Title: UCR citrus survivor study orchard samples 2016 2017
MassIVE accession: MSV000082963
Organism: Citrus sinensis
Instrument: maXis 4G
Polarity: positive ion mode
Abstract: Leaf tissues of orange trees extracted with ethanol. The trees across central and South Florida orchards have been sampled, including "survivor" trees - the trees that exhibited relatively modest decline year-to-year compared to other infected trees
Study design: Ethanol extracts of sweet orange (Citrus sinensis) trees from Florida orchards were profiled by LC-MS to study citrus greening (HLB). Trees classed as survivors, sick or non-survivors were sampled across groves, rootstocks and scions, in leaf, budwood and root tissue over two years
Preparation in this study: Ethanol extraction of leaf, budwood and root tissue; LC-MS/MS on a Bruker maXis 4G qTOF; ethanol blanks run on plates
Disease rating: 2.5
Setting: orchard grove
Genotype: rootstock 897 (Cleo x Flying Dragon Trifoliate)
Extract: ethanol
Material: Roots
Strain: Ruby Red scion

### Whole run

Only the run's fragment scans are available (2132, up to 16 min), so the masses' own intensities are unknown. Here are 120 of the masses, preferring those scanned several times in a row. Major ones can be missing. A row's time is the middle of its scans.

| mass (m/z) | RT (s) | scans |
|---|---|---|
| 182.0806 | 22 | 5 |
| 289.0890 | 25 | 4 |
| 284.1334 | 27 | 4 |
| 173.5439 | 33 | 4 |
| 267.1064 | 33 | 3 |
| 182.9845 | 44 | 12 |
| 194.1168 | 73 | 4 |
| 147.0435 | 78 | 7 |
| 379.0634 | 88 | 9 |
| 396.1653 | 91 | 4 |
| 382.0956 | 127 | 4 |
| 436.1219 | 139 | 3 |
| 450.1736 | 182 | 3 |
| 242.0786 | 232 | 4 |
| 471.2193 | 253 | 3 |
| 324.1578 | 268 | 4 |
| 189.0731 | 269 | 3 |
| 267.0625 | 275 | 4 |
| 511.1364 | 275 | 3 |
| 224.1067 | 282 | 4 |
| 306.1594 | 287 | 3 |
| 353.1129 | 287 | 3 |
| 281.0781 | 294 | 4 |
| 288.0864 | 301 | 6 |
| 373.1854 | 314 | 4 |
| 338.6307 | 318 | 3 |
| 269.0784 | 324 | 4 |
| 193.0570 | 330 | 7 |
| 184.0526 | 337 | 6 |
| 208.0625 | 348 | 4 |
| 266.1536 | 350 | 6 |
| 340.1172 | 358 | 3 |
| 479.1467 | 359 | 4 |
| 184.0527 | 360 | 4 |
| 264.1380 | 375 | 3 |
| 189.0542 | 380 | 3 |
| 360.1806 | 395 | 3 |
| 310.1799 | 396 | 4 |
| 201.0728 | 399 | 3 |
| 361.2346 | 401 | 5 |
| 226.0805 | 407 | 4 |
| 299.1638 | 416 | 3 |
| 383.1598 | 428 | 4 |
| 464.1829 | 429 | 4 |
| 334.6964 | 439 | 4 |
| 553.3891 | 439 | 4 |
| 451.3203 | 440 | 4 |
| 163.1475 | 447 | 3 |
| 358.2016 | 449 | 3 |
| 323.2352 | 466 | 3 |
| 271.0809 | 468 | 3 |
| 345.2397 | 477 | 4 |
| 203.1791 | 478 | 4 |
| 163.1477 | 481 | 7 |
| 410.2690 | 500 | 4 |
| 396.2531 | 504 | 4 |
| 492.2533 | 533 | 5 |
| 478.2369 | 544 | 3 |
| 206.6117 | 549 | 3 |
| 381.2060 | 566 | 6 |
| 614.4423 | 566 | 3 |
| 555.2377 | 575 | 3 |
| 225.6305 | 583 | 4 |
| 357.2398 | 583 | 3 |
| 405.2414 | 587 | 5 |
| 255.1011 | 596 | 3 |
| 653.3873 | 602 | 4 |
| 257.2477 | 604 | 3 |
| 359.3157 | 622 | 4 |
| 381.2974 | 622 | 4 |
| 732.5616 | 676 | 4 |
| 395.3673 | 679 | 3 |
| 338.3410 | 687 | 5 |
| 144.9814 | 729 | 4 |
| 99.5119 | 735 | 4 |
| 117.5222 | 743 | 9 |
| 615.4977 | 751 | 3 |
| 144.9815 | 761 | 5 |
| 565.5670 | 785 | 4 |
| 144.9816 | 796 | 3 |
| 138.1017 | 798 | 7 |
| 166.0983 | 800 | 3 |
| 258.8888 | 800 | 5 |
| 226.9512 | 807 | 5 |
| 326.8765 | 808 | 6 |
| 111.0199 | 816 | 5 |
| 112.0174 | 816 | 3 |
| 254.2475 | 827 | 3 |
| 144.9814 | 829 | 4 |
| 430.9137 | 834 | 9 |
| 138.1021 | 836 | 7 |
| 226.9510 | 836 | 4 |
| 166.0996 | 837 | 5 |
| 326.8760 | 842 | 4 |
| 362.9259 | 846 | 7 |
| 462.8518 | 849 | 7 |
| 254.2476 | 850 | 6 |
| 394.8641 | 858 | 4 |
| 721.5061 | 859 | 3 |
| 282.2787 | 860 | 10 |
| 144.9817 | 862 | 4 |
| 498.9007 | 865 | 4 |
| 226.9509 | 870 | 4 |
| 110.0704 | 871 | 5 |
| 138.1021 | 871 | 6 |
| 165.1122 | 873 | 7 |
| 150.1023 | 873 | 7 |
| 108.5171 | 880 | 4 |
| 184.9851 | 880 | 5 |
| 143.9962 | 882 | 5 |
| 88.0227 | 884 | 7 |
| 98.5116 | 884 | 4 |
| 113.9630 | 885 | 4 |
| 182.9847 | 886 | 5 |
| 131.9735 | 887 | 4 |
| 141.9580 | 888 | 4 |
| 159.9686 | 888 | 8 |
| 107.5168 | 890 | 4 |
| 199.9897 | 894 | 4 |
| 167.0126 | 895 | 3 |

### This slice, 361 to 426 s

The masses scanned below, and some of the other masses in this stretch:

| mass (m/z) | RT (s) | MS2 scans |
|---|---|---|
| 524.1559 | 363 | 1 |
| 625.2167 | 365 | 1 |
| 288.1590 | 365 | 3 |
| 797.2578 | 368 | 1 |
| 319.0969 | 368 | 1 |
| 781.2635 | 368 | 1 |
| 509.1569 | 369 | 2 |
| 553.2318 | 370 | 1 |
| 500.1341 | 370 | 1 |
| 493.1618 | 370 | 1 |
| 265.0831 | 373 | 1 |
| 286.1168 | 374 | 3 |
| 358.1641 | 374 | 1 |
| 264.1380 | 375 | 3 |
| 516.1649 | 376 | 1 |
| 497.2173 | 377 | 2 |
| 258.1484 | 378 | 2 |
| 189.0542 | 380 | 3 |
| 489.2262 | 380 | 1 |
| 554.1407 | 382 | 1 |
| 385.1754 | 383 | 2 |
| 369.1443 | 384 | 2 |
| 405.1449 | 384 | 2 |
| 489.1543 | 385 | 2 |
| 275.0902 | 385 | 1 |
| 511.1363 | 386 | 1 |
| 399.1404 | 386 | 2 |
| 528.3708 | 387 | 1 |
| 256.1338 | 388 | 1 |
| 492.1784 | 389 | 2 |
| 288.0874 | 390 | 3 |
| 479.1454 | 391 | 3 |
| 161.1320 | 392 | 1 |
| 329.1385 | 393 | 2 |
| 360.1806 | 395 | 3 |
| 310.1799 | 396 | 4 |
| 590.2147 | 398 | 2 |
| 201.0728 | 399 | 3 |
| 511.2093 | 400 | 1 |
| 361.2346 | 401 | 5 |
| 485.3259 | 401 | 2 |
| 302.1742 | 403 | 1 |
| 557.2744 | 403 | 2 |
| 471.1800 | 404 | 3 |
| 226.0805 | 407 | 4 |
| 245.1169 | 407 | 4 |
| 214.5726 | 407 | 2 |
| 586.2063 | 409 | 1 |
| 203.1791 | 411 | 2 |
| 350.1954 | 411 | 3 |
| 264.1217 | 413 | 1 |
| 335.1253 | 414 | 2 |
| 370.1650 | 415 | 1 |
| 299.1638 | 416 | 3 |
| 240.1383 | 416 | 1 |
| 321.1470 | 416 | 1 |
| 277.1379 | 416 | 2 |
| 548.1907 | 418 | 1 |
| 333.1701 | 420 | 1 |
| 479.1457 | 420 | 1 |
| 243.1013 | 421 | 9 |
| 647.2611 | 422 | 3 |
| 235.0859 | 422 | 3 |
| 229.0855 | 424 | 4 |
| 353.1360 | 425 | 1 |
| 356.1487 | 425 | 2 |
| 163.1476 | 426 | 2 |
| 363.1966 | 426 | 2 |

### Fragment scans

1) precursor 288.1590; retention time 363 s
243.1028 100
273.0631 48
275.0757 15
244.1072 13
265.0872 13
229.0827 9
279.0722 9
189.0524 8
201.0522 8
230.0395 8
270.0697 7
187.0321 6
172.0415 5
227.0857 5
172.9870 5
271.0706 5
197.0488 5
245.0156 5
Peaks explained: 229.0827 C14H13O3+, 201.0522 C12H9O3+, 189.0524 C11H9O3+. Ion formula C17H22NO3+; adduct and structure open.

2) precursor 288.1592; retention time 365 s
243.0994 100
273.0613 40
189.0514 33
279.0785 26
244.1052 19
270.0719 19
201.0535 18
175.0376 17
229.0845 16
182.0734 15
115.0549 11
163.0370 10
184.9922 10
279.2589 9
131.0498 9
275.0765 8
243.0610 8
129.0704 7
Precursor loses C2H7N to 243.0994, C3H9N to 229.0845. Assigned ions: 243.0994 C15H15O3+, 201.0535 C12H9O3+, 175.0376 C10H7O3+. Best ion formula, uncertain: C17H22NO3+.

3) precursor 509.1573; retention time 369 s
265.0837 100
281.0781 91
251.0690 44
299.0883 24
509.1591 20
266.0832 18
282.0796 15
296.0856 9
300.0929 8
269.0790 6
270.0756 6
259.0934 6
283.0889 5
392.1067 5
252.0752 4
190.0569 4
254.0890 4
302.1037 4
Likely formula C29H26O7 ([M+Na]+, ion C29H26NaO7+).

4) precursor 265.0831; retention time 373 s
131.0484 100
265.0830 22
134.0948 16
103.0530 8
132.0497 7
Ion formula C15H14NaO3+; adduct and structure open. Another ion of the same compound would help confirm this.

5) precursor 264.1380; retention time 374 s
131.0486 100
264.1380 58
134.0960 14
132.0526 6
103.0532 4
Likely formula C18H17NO ([M+H]+, ion C18H18NO+).
Structure candidates for C18H17NO [M+H]+, most likely first: 49% N-methyl-3-phenyl-N-[(Z)-2-phenylethenyl]prop-2-enamide, CN(C=Cc1ccccc1)C(=O)C=Cc1ccccc1; 51% something else

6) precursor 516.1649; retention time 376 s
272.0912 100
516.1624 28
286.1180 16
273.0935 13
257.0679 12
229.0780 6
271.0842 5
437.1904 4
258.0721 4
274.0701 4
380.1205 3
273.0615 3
Likely formula C29H25NO8 ([M+H]+, ion C29H26NO8+). Class: Quinolines and derivatives.
Structure candidates for C29H25NO8 [M+H]+, most likely first: 46% Neoacrimarine G, COc1cc(O)c2c(=O)c3cccc(OC4c5c(ccc6ccc(=O)oc56)OC(C)(C)C4O)c3n(C)c2c1; 3% COc1ccc2c(=O)c3ccc(O)c(OC4c5c(ccc6ccc(=O)oc56)OC(C)(C)C4O)c3n(C)c2c1 (in silico); 51% something else

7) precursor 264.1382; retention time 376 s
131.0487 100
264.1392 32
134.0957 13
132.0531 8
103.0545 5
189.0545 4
Likely formula C18H17NO ([M+H]+, ion C18H18NO+).
Structure candidates for C18H17NO [M+H]+, most likely first: 49% N-methyl-3-phenyl-N-[(Z)-2-phenylethenyl]prop-2-enamide, CN(C=Cc1ccccc1)C(=O)C=Cc1ccccc1; 51% something else

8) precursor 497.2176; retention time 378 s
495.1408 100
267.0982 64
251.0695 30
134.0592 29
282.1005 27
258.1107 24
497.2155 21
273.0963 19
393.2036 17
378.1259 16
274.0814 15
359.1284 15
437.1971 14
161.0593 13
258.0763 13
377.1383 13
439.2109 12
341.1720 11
Precursor loses C2H4O2 to 437.1971. Best ion formula, uncertain: C28H33O8+. This scan alone may not settle the call.

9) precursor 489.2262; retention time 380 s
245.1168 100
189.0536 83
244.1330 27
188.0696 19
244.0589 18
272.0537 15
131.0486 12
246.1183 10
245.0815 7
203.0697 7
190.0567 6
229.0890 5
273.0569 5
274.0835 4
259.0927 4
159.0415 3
Ion formula C30H33O6+; adduct and structure open.

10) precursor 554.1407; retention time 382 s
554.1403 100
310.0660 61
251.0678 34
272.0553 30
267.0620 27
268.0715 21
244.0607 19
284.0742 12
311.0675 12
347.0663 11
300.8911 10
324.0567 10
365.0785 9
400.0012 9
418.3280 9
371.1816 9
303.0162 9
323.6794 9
Best ion formula, uncertain: C29H25NNaO9+. Another ion of the same compound would help confirm this.

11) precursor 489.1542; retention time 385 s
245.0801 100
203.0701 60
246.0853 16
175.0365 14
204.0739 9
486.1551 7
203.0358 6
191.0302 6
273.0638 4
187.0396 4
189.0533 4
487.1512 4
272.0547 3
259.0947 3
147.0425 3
Fragments: 245.0801 C14H13O4+, 203.0701 C12H11O3+. Ion formula C28H25O8+; adduct and structure open.

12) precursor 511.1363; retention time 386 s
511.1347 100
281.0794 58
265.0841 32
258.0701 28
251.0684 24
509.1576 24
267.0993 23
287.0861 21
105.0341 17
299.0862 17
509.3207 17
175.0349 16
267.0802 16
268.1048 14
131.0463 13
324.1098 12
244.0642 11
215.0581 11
Likely formula C28H24O8 ([M+Na]+, ion C28H24NaO8+). Class: Coumarins and derivatives. Another ion of the same compound would help confirm this.

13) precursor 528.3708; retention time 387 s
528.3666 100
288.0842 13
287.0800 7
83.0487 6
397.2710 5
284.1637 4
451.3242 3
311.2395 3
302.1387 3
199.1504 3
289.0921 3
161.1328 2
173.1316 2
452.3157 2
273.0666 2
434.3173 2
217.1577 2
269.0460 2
Fragments with one fitting formula: 173.1316 C13H17+, 161.1328 C12H17+. Ranked ion formulas (unconfirmed): C29H54NO5S+ 0.32.

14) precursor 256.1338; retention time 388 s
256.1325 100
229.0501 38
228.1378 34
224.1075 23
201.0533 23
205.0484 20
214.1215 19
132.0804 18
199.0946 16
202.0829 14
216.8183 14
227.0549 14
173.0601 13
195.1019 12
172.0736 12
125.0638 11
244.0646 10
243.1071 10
Precursor loses CO to 228.1378, CH4O to 224.1075, C2H2O to 214.1215. Best ion formula, uncertain: C16H18NO2+.

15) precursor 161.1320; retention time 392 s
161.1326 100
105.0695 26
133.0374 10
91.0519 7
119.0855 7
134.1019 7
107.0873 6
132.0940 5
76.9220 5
Fragment formulas: 119.0855 C9H11+, 105.0695 C8H9+. Ion formula C12H17+; adduct and structure open.

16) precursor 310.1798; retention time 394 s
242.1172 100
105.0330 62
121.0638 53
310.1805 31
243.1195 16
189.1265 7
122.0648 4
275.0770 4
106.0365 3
Assigned ions: 242.1172 C15H16NO2+, 189.1265 C13H17O+, 121.0638 C8H9O+, 105.0330 C7H5O+. Ion formula C20H24NO2+; adduct and structure open.

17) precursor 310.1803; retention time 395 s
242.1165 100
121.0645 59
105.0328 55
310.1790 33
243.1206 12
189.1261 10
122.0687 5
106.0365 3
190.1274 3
Ion formula C20H24NO2+; adduct and structure open.

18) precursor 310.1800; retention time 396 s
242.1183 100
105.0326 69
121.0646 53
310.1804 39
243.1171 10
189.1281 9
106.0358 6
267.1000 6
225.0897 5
Ion formula C20H24NO2+; adduct and structure open.

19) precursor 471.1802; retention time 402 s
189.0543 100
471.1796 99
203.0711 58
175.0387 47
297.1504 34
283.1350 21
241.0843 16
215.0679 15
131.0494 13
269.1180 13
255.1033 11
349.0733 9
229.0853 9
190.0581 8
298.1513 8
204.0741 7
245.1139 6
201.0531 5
Likely formula C29H26O6 ([M+H]+, ion C29H27O6+). Class: Coumarins and derivatives.

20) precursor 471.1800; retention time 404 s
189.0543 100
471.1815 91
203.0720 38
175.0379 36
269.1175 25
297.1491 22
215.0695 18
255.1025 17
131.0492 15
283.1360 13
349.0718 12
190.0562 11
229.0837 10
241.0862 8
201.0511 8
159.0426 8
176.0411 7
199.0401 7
Assigned product ions: 269.1175 C17H17O3+, 189.0543 C11H9O3+, 175.0379 C10H7O3+. Likely formula C29H26O6 ([M+H]+, ion C29H27O6+).

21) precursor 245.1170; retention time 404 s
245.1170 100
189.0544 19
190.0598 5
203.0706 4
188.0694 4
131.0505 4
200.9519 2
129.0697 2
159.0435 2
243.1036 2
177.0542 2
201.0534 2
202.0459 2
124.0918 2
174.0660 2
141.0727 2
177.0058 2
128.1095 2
Ion formula C15H17O3+; adduct and structure open.
Structure candidates for C15H16O3 [M+H]+, most likely first: 10% Osthole, COc1ccc2ccc(=O)oc2c1CC=C(C)C; 5% 7-methoxy-8-pent-2-enylchromen-2-one, CCC=CCc1c(OC)ccc2ccc(=O)oc12; 85% something else

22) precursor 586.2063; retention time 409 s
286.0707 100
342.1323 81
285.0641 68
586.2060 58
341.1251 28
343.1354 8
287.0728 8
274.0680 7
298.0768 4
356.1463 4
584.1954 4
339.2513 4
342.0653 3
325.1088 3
Likely formula C33H31NO9 ([M+H]+, ion C33H32NO9+). Class: Quinolines and derivatives.

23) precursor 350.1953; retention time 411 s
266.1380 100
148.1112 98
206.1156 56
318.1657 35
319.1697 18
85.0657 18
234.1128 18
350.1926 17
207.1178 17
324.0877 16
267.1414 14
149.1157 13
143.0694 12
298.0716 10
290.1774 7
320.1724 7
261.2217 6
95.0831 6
Likely formula C19H27NO5 ([M+H]+, ion C19H28NO5+).

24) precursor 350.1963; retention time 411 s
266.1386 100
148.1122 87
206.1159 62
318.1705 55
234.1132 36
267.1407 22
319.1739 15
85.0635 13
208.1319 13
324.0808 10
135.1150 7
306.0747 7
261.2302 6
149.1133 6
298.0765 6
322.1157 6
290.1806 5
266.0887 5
Likely formula C19H27NO5 ([M+H]+, ion C19H28NO5+).

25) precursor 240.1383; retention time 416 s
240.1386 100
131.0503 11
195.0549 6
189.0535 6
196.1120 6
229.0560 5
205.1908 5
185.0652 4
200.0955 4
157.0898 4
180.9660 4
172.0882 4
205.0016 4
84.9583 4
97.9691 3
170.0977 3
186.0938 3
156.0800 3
Fragments with one fitting formula: 156.0800 C11H10N+.

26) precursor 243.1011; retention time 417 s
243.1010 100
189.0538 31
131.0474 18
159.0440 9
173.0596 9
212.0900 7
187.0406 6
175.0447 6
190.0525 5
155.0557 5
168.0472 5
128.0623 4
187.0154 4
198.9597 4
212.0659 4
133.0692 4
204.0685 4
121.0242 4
Ion formula C15H15O3+; adduct and structure open.
Structure candidates, most likely first: 20% Meranzin, COc1ccc2ccc(=O)oc2c1CC(O)C(C)(C)O as [M+H-2H2O]+; 7% Auraptenol, C=C(C)C(O)Cc1c(OC)ccc2ccc(=O)oc12 as [M+H-H2O]+; 73% something else

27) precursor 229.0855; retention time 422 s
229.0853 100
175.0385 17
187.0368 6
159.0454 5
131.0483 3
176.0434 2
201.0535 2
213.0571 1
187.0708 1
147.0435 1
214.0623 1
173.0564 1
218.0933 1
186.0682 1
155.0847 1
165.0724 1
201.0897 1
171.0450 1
Peaks explained: 187.0368 C11H7O3+, 175.0385 C10H7O3+, 131.0483 C9H7O+. Likely formula C14H12O3 ([M+H]+, ion C14H13O3+).
Structure candidates for C14H12O3 [M+H]+, most likely first: 19% Seselin, CC1(C)C=Cc2c(ccc3ccc(=O)oc23)O1; 11% Xanthyletin, CC1(C)C=Cc2cc3ccc(=O)oc3cc2O1; 70% something else

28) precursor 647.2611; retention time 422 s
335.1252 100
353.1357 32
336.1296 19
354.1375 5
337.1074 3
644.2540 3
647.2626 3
Ion formula C38H40NaO8+; adduct and structure open.

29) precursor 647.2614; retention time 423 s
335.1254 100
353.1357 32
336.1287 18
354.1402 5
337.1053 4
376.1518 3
Ion formula C38H40NaO8+; adduct and structure open.

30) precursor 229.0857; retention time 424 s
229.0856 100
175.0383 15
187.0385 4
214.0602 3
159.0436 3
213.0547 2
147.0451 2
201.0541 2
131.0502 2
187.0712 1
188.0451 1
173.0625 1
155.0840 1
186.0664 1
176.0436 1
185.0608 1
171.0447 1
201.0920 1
Ion formula C14H13O3+; adduct and structure open.

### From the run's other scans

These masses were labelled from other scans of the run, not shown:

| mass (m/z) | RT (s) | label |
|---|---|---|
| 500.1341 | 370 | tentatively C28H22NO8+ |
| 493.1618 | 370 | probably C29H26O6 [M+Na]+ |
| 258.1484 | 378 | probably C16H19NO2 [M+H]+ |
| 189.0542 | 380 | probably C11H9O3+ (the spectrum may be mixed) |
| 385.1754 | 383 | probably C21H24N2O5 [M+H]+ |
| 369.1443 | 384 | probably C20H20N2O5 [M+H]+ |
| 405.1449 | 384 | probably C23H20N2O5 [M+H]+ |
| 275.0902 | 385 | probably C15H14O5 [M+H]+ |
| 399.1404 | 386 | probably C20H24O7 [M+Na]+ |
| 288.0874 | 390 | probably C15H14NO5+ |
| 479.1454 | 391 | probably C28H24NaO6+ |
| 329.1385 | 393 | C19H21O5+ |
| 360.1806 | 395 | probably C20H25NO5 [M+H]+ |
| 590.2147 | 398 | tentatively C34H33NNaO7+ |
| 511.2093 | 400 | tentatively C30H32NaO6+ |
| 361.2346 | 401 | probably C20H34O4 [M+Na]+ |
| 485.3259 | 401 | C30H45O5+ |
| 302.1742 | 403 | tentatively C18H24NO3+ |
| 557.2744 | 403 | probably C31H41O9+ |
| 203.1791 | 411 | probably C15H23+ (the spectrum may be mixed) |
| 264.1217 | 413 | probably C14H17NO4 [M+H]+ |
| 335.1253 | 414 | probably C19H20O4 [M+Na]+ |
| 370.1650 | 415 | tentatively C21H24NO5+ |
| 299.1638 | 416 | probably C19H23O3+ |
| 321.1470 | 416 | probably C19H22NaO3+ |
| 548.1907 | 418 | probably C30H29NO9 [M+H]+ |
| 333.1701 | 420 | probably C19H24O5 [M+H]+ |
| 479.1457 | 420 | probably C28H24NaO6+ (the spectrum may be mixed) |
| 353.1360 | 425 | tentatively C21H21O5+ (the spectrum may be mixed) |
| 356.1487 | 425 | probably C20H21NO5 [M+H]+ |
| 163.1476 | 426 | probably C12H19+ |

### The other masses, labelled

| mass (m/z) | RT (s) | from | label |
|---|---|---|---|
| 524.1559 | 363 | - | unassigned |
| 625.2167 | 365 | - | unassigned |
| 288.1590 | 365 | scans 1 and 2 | probably C17H22NO3+ |
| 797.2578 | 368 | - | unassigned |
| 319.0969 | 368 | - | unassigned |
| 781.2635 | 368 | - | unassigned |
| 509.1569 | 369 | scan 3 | probably C29H26O7 [M+Na]+ |
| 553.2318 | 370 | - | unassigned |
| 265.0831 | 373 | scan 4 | probably C15H14NaO3+ |
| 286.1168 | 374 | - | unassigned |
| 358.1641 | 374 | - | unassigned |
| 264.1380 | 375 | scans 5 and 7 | probably C18H17NO [M+H]+ |
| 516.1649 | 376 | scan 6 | probably C29H25NO8 [M+H]+ |
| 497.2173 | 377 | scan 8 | tentatively C28H33O8+ |
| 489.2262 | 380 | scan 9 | C30H33O6+ |
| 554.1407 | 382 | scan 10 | tentatively C29H25NNaO9+ |
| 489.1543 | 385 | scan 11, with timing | probably [M+H]+ of the molecule that gives 511.1363 (C28H24O8) |
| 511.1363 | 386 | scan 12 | probably C28H24O8 [M+Na]+ |
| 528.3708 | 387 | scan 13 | unassigned |
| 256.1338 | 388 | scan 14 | tentatively C16H18NO2+ |
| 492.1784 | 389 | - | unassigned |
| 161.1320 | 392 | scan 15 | C12H17+ |
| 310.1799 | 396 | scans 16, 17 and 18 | C20H24NO2+ |
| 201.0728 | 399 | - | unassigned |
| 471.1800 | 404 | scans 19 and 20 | probably C29H26O6 [M+H]+ |
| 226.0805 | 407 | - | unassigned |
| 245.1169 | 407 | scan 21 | C15H17O3+ |
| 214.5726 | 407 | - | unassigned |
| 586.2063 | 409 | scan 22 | probably C33H31NO9 [M+H]+ |
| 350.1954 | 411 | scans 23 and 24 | probably C19H27NO5 [M+H]+ |
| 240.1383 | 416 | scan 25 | unassigned |
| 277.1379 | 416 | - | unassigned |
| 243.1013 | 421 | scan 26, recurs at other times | C15H15O3+ (perhaps background, or a peak's tail) |
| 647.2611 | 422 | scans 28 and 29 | C38H40NaO8+ |
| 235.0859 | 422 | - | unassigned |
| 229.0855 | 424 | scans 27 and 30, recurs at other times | probably C14H12O3 [M+H]+ (perhaps background, or a peak's tail) |
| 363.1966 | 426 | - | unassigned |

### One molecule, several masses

- At 386 s, 2 masses probably come from one molecule, C28H24O8: 511.1363 [M+Na]+ and 489.1543 [M+H]+.